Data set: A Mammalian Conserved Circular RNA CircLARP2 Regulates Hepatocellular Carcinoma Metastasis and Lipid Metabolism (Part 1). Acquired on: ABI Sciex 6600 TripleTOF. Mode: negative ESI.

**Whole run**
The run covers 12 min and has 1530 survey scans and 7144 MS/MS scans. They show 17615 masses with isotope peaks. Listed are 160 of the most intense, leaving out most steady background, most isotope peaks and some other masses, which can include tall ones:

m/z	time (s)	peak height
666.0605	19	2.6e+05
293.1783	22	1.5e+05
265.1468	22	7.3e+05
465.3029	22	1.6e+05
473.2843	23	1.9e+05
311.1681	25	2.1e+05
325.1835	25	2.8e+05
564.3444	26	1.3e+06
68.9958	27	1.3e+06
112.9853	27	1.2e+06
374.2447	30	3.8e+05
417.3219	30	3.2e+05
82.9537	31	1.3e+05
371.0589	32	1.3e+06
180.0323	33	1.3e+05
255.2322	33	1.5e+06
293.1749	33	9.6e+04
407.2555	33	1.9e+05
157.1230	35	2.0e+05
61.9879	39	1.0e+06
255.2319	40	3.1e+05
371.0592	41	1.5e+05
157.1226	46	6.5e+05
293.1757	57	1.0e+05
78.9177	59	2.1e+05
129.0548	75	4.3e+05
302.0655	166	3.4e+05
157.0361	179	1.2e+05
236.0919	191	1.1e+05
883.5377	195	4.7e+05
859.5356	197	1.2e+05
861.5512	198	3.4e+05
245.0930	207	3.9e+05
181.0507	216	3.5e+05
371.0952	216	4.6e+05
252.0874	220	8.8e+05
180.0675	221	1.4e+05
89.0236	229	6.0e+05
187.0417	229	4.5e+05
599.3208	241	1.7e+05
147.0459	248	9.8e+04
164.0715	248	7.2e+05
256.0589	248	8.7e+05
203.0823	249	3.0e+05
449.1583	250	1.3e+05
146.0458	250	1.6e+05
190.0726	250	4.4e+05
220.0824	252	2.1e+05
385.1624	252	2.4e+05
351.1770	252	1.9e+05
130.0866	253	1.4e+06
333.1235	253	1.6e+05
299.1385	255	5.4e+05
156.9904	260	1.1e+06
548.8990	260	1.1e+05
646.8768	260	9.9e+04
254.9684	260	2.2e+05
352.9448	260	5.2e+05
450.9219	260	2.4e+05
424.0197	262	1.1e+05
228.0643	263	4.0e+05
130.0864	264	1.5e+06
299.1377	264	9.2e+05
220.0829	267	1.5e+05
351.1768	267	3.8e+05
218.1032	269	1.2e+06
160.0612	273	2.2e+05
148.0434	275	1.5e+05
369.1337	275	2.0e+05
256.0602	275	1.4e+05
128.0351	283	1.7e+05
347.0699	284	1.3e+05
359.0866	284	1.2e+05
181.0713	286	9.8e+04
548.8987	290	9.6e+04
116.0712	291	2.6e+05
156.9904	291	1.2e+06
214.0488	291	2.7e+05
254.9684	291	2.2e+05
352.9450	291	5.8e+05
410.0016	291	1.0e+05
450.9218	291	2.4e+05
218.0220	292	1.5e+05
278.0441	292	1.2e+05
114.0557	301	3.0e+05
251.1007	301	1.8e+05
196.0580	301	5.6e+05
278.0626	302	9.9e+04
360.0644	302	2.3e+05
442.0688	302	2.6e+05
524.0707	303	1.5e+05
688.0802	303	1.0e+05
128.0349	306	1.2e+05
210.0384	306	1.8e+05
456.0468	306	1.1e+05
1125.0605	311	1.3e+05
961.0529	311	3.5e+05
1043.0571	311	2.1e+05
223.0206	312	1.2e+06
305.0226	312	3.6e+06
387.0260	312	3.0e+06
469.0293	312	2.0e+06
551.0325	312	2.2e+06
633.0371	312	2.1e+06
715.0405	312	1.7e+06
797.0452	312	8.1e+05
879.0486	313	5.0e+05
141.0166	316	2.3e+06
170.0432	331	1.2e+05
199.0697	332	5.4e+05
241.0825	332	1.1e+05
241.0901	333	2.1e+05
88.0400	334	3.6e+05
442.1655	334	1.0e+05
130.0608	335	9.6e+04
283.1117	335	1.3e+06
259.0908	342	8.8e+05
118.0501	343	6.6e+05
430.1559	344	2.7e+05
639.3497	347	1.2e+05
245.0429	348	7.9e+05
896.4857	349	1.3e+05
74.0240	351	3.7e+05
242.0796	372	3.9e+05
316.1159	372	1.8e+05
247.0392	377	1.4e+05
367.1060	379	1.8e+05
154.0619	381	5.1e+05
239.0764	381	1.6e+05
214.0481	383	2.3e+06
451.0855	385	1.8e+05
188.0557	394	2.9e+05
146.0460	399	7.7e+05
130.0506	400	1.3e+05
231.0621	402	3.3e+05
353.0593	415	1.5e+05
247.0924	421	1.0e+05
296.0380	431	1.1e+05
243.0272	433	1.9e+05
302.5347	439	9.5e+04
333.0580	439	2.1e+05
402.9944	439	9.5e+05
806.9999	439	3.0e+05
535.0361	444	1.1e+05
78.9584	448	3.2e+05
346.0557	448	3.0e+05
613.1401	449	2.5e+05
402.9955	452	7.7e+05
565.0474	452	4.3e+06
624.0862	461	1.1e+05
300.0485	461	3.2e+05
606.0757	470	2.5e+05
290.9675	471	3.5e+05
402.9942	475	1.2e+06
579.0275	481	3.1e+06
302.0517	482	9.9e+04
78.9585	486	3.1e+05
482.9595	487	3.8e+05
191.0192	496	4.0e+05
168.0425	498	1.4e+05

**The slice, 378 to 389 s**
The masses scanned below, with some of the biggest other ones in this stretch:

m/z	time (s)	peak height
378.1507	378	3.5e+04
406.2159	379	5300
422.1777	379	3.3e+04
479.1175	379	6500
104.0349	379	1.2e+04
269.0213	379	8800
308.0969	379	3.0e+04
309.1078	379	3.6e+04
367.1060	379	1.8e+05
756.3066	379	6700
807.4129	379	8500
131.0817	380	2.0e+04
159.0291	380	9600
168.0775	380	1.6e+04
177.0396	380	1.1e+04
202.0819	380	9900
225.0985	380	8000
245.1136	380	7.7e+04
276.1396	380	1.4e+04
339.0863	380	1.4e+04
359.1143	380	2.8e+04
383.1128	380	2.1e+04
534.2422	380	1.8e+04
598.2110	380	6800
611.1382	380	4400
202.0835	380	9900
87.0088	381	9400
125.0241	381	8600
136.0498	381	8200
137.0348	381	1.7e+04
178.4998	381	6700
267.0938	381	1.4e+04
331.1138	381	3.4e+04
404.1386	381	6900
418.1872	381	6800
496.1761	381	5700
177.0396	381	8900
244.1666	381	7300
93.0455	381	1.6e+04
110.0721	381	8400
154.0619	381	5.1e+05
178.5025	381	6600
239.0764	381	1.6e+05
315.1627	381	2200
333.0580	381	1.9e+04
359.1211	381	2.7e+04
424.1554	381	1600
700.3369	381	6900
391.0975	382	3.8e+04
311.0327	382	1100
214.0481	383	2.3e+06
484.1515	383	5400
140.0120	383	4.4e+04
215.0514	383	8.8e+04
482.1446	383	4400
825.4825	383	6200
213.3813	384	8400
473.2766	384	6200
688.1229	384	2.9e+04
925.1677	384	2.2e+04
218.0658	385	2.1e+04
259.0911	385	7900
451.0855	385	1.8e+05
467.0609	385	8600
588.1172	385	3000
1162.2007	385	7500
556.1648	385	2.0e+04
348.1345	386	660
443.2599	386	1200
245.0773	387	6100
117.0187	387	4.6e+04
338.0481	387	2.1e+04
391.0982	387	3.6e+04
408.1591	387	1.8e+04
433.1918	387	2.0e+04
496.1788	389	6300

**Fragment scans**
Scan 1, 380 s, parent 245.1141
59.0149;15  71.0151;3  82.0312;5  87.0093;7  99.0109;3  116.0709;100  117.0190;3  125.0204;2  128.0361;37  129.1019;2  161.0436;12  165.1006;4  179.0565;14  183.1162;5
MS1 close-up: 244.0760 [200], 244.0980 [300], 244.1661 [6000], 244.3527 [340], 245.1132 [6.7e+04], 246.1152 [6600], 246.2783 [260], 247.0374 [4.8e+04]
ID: The ion is C10H17N2O5-. Estimated probability 1.00. Class: Carboxylic acids and derivatives.
Peaks:
m/z 59.0149 C2H3O2-
m/z 87.0093 C3H3O3-
m/z 116.0709 C5H10NO2-
m/z 128.0361 C5H6NO3-

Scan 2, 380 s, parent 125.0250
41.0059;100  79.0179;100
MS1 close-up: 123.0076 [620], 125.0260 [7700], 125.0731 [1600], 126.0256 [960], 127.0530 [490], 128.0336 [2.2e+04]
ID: The ion is C6H5O3-. A better scan would help confirm this. Estimated probability 0.98.
Peaks:
m/z 79.0179 C5H3O-

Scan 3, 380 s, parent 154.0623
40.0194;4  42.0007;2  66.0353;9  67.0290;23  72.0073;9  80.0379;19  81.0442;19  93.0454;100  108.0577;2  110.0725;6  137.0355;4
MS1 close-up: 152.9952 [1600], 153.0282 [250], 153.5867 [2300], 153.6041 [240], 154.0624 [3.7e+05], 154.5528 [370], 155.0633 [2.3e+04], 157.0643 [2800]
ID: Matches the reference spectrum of histidine. Formula C6H9N3O2, ion [M-H]-, structure NC(Cc1cnc[nH]1)C(=O)O. Class: Organic acids and derivatives > Carboxylic acids and derivatives.
Peaks:
m/z 66.0353 C4H4N-
m/z 67.0290 C3H3N2-
m/z 80.0379 C4H4N2-•
m/z 93.0454 C5H5N2-
m/z 108.0577 C5H6N3-
m/z 110.0725 C5H8N3-
m/z 137.0355 C6H5N2O2-

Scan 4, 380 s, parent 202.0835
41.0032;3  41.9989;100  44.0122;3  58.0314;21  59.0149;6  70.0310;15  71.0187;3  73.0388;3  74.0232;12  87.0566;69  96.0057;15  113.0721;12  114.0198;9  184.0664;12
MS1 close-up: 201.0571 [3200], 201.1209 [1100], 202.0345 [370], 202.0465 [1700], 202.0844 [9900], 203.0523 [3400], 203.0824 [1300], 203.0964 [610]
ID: Likely formula C7H13N3O4 ([M-H]-, ion C7H12N3O4-). Estimated probability 0.86.
Peaks:
m/z 41.9989 CNO-
m/z 59.0149 C2H3O2-
m/z 70.0310 C3H4NO-
m/z 87.0566 C3H7N2O-
m/z 113.0721 C5H9N2O-
m/z 114.0198 C4H4NO3-
Ranked candidates for C7H13N3O4 [M-H]-:
44% ala-asn, CC(N)C(=O)NC(CC(N)=O)C(=O)O
7% Ala-Gly-Gly, CC(N)C(=O)NCC(=O)NCC(=O)O
4% 4-amino-2-(3-aminopropanoylamino)-4-oxobutanoic acid, NCCC(=O)NC(CC(N)=O)C(=O)O
45% none of these

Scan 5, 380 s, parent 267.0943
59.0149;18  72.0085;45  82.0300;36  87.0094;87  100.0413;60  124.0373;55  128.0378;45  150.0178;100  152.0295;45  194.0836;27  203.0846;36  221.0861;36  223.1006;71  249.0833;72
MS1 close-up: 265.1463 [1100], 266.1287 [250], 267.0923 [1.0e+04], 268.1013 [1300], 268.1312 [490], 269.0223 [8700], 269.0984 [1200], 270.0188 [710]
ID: Tentative composition C10H16N2NaO5-. Estimated probability 0.88. Class: Carboxylic acids and derivatives. This ion alone may not settle the call.
Peaks:
m/z 59.0149 C2H3O2-
m/z 72.0085 C2H2NO2-
m/z 82.0300 C4H4NO-
m/z 87.0094 C3H3O3-
m/z 100.0413 C4H6NO2-
m/z 124.0373 C4H7NNaO2-
m/z 150.0178 C5H5NNaO3-
m/z 194.0836 C10H12NO3-

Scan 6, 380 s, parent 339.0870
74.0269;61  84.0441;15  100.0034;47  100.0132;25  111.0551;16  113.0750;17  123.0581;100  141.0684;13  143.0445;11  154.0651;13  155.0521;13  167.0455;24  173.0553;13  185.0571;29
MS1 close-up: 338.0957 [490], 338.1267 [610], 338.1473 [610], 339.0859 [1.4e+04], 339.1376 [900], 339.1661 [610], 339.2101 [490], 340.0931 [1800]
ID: By mass alone: 173.0553 C6H9N2O4-, 100.0034 C3H2NO3-.

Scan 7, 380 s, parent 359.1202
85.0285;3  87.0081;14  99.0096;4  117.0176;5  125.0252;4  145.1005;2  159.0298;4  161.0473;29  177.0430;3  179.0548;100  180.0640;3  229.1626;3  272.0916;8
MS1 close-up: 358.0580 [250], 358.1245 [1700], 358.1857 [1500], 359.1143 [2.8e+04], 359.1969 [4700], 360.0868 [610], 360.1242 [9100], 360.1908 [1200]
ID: The ion is C12H23O12-. Estimated probability 0.99. Class: Organooxygen compounds.
Peaks:
m/z 87.0081 C3H3O3-
m/z 159.0298 C6H7O5-
m/z 179.0548 C6H11O6-

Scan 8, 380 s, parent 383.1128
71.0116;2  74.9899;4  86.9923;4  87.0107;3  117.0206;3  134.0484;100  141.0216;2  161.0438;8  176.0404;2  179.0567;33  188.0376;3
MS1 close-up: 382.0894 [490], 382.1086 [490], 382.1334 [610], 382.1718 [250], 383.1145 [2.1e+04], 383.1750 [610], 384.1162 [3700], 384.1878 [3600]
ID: [M-H]- of C14H20N6O5S. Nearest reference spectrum S-adenosylhomocysteine, Nc1ncnc2c1ncn2C1OC(CSCCC(N)C(=O)O)C(O)C1O; the fit is partial, so an isomer is as likely.
Peaks:
m/z 188.0376 C7H10NO3S-

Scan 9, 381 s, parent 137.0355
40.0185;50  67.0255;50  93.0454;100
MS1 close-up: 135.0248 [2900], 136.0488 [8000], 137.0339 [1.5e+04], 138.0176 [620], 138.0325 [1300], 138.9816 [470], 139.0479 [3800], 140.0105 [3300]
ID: The ion is C6H5N2O2-. Possibly formed in the source. Estimated probability 1.00.
Peaks:
m/z 40.0185 C2H2N-
m/z 93.0454 C5H5N2-

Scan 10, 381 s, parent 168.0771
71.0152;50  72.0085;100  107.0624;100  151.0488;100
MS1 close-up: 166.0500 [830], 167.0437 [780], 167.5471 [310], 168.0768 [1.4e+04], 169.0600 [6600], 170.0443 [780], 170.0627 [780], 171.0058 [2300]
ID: Likely formula C7H11N3O2 ([M-H]-, ion C7H10N3O2-). Estimated probability 0.96. Class: Carboxylic acids and derivatives.
Peaks:
m/z 72.0085 C2H2NO2-
m/z 107.0624 C6H7N2-

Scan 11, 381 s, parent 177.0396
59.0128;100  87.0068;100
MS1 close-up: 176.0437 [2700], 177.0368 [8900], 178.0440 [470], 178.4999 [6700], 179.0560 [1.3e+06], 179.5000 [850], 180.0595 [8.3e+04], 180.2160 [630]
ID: Tentative composition C6H9O6-. This ion alone may not settle the call. Estimated probability 0.80.
Peaks:
m/z 59.0128 C2H3O2-

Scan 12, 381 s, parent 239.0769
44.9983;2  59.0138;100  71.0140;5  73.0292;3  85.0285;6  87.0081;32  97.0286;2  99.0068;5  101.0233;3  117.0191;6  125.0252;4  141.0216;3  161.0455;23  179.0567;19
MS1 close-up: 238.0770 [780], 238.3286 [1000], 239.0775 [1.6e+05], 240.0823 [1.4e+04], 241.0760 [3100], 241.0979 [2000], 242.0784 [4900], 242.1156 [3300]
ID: Likely myo-Inositol, OC1C(O)C(O)C(O)C(O)C1O or a close isomer (C6H12O6, [M+CH3COO]-). Estimated probability 0.71.
Peaks:
m/z 59.0138 C2H3O2-
m/z 71.0140 C3H3O2-
m/z 85.0285 C4H5O2-
m/z 87.0081 C3H3O3-
m/z 117.0191 C4H5O4-
m/z 125.0252 C6H5O3-
m/z 161.0455 C6H9O5-
m/z 179.0567 C6H11O6-

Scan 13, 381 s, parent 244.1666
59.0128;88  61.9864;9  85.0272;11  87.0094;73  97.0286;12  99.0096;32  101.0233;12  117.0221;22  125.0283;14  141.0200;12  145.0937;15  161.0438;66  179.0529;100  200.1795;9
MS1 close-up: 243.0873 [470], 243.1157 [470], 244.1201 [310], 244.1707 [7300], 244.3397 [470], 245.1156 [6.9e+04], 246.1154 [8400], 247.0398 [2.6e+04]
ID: Tentative composition C11H22N3O3-. Estimated probability 0.51.
Peaks:
m/z 87.0094 C3H3O3-
m/z 97.0286 C5H5O2-
m/z 99.0096 C4H3O3-

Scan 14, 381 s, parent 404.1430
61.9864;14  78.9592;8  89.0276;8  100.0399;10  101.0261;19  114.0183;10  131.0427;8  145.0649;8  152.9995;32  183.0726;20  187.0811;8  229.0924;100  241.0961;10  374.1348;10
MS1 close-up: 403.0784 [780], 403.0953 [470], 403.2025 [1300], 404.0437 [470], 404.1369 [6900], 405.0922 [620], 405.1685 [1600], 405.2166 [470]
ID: The ion is best explained as C20H20F2N3O4-.
Peaks:
m/z 100.0399 C4H6NO2-
m/z 114.0183 C4H4NO3-
m/z 131.0427 C5H5F2N2-
m/z 145.0649 C10H9O-
m/z 183.0726 C9H9F2N2-
m/z 241.0961 C14H13N2O2-
m/z 374.1348 C19H18F2N3O3-

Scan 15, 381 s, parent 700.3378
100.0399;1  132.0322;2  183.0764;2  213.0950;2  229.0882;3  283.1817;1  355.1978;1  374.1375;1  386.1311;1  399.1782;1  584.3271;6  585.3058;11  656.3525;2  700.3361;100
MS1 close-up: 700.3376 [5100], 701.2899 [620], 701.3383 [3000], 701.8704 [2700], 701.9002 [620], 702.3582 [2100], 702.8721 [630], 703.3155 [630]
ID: By mass alone: 100.0399 C4H6NO2-.

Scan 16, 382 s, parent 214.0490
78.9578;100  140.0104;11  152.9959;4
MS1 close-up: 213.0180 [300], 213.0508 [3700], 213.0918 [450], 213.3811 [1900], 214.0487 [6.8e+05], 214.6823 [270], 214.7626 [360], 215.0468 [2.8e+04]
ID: The ion is C5H13NO6P-. Estimated probability 1.00.
Peaks:
m/z 78.9578 O3P-
m/z 152.9959 C3H6O5P-

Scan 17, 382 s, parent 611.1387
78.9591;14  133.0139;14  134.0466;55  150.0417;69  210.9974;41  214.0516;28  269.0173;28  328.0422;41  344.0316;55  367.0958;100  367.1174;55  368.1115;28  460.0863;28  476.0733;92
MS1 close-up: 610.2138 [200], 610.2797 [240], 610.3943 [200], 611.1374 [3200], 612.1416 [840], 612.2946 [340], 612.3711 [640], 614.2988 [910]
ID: Likely formula C20H25N10O11P ([M-H]-, ion C20H24N10O11P-). Estimated probability 0.77. Class: Purine nucleotides.
Peaks:
m/z 78.9591 O3P-
m/z 133.0139 C4H5O5-
m/z 214.0516 C12H8NO3-
Ranked candidates for C20H25N10O11P [M-H]-:
24% Nc1nc2c(ncn2C2OC(CO)C(OP(=O)(O)OCC3OC(n4cnc5c(N)ncnc54)C(O)C3O)C2O)c(=O)[nH]1
17% Nc1nc2c(ncn2C2OC(COP(=O)(O)OC3C(CO)OC(n4cnc5c(N)ncnc54)C3O)C(O)C2O)c(=O)[nH]1
15% Nc1nc2c(ncn2C2OC(CO)C(O)C2OP(=O)(O)OCC2OC(n3cnc4c(N)ncnc43)C(O)C2O)c(=O)[nH]1
4% Nc1nc2c(ncn2C2OC(COP(=O)(O)OCC3OC(n4cnc5c(N)ncnc54)C(O)C3O)C(O)C2O)c(=O)[nH]1
40% none of these

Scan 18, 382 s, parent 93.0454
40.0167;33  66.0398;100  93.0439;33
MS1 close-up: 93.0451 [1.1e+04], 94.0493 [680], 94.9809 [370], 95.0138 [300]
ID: Comes out with scan 3, which has this ion among its fragments, so it may be a piece formed before the scan. From this scan alone: The ion is C5H5N2-. A better scan would help confirm this. Much of the strong signal is not assigned to this ion.

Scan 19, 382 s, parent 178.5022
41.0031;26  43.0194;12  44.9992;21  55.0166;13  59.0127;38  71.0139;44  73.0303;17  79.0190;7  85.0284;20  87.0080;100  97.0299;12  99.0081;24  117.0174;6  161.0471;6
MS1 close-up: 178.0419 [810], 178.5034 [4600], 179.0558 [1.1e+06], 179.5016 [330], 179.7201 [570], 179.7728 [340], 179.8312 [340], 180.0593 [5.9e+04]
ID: No confident match or formula. The spectrum may be mixed.

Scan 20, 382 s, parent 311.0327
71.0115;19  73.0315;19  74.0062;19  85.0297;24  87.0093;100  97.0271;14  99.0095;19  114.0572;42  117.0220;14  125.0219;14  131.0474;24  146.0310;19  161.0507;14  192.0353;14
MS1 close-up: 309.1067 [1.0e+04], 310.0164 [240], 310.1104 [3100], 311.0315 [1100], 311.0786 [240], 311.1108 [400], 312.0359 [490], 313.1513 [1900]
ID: By mass alone: 99.0095 C4H3O3-, 87.0093 C3H3O3-, 85.0297 C4H5O2-.

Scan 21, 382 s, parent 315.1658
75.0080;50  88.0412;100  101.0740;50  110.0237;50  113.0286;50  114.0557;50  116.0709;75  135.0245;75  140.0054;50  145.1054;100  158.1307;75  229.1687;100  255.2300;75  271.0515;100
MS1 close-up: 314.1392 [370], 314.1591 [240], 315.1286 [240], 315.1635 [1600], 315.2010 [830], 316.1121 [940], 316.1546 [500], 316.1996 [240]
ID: By mass alone: 116.0709 C5H10NO2-, 114.0557 C5H8NO2-, 88.0412 C3H6NO2-, 75.0080 C2H3O3-.

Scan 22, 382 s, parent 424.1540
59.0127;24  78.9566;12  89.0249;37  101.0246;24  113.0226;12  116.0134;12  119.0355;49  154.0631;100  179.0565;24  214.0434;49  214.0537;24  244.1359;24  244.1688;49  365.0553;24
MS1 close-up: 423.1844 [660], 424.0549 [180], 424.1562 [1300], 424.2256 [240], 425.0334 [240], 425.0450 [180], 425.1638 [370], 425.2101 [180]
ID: By mass alone: 101.0246 C4H5O3-, 89.0249 C3H5O3-, 59.0127 C2H3O2-. Candidate ion formulas, none certain: C19H26N3O6S-, score 0.27.

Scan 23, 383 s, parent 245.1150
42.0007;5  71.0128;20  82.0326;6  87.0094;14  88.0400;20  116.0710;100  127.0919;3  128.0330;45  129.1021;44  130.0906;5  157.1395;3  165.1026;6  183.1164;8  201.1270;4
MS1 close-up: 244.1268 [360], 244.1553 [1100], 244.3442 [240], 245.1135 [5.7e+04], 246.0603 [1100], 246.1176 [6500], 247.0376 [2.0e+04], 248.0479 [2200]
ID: The ion is C10H17N2O5-. Estimated probability 0.98.
Peaks:
m/z 71.0128 C3H3O2-
m/z 87.0094 C3H3O3-
m/z 88.0400 C3H6NO2-
m/z 116.0710 C5H10NO2-
m/z 129.1021 C6H13N2O-
m/z 165.1026 C9H13N2O-

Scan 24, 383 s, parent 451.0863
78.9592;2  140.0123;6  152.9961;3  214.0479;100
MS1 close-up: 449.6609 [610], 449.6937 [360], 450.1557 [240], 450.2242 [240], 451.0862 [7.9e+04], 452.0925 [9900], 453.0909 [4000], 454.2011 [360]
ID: Tentative composition C10H26N2NaO12P2-. This ion alone may not settle the call. Estimated probability 0.73.

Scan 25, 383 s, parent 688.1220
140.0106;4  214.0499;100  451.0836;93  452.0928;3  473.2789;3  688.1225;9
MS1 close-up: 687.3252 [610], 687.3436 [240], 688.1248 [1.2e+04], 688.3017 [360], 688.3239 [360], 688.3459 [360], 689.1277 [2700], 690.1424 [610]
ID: Candidate ion formulas, none certain: C34H27NO13P-, score 0.27.

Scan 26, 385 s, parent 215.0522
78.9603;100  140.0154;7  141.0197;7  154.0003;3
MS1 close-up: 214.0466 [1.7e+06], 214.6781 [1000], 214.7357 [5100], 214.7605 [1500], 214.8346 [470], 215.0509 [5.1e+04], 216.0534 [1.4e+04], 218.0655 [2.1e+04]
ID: The ion is C5H13NO6P-. What was isolated is the M+1 isotope of that ion.

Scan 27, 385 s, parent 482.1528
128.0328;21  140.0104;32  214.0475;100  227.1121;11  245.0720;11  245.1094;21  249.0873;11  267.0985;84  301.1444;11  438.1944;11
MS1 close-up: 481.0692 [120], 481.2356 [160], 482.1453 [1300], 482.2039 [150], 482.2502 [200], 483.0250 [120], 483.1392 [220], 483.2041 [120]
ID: Unassigned.

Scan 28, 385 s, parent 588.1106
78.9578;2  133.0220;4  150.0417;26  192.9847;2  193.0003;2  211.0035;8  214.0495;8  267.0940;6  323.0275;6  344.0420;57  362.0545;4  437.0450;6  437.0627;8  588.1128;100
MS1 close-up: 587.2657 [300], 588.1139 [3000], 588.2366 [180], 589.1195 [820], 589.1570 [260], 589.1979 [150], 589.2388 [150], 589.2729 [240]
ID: Likely formula C19H24N7O13P ([M-H]-, ion C19H23N7O13P-). A better scan would help confirm this. Estimated probability 0.84.
Ranked candidates for C19H24N7O13P [M-H]-:
17% Nc1nc2c(ncn2C2OC(CO)C(OP(=O)(O)OCC3OC(n4ccc(=O)[nH]c4=O)C(O)C3O)C2O)c(=O)[nH]1
13% Nc1nc2c(ncn2C2OC(COP(=O)(O)OC3C(CO)OC(n4ccc(=O)[nH]c4=O)C3O)C(O)C2O)c(=O)[nH]1
13% N=c1nc(O)c2ncn(C3OC(COP(=O)(O)OC4C(O)C(CO)OC4n4ccc(O)nc4=O)C(O)C3O)c2[nH]1
57% none of these

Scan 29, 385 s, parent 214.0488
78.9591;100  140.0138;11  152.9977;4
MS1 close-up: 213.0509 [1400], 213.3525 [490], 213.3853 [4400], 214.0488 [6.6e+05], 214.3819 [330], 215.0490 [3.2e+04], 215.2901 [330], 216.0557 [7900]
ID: The ion is C5H13NO6P-. Estimated probability 1.00.
Peaks:
m/z 78.9591 O3P-

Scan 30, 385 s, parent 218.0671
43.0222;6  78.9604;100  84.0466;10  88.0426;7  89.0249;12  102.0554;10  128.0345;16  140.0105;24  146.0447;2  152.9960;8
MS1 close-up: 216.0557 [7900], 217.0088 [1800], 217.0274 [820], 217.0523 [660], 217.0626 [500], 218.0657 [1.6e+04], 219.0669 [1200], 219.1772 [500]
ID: Likely formula C8H13NO6 ([M-H]-, ion C8H12NO6-). Much of the strong signal is not assigned to this ion.

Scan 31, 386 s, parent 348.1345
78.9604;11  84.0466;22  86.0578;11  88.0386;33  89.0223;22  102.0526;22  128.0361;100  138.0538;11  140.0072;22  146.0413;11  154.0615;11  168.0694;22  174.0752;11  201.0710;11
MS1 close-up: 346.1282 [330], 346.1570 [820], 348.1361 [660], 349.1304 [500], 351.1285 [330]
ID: Precursor loses C6H12O6 to 168.0694. By mass alone: 84.0466 C4H6NO-.

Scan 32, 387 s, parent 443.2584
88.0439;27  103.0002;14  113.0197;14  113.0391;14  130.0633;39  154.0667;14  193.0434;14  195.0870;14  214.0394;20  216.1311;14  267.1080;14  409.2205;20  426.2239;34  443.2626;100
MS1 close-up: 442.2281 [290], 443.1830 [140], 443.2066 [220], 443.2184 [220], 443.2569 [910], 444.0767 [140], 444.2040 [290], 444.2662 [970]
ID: No annotation.

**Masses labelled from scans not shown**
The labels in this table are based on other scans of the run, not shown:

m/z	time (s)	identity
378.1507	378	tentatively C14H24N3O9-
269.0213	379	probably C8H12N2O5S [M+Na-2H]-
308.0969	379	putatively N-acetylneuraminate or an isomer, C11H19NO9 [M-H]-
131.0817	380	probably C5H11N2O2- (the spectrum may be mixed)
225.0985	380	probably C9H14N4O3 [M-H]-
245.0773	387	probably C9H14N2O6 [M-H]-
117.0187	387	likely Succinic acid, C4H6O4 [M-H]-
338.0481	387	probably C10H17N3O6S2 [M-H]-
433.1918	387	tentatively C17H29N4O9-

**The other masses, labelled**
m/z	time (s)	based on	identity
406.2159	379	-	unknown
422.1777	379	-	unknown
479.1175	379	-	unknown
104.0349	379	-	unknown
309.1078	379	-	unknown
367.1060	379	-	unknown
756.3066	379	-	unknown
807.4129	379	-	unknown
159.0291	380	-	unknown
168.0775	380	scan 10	probably C7H11N3O2 [M-H]-
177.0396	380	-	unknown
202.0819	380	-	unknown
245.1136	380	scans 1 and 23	C10H17N2O5-
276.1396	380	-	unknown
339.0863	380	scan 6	unknown
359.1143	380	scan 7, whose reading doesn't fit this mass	unknown
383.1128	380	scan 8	tentatively S-adenosylhomocysteine or an isomer, C14H20N6O5S [M-H]-
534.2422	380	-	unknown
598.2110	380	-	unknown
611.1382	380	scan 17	probably C20H25N10O11P [M-H]-
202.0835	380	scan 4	probably C7H13N3O4 [M-H]-
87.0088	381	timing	probably an in-source fragment of the molecule that gives 239.0764 (likely myo-Inositol or an isomer)
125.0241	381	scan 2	probably C6H5O3-
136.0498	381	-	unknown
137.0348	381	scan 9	C6H5N2O2-
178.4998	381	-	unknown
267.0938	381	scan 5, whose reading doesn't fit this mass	unknown
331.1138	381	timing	probably [2M+Na-2H]- of the molecule that gives 154.0619 (putatively histidine)
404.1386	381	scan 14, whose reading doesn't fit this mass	unknown
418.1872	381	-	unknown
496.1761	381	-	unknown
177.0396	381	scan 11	tentatively C6H9O6-
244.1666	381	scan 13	tentatively C11H22N3O3-
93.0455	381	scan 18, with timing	C5H5N2-, probably an in-source fragment of the molecule that gives 154.0619 (putatively histidine)
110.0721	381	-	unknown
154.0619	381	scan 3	putatively histidine, C6H9N3O2 [M-H]-
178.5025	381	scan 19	unknown
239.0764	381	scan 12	likely myo-Inositol or an isomer, C6H12O6 [M+CH3COO]-
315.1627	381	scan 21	unknown
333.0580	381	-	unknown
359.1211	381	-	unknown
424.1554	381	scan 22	unknown
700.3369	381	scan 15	unknown
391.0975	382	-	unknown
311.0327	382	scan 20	unknown
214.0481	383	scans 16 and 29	C5H13NO6P-
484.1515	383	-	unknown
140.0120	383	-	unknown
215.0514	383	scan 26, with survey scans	probably an isotope peak of 214.0481
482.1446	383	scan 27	unknown
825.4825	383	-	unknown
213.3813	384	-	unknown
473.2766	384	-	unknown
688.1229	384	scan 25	unknown
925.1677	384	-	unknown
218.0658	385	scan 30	probably C8H13NO6 [M-H]- (the spectrum may be mixed)
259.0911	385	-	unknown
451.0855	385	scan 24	tentatively C10H26N2NaO12P2-
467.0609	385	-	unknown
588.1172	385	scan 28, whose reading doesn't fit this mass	unknown
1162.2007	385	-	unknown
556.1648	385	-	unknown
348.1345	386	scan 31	unknown
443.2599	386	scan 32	unknown
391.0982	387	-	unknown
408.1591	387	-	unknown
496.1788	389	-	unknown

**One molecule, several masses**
- At 381 s, 3 masses probably come from one molecule, putatively histidine (C6H9N3O2): 154.0619 [M-H]-, 331.1138 [2M+Na-2H]- and 93.0455 fragment.
- At 381 s, 2 masses probably come from one molecule, likely myo-Inositol or an isomer (C6H12O6): 239.0764 [M+CH3COO]- and 87.0088 fragment.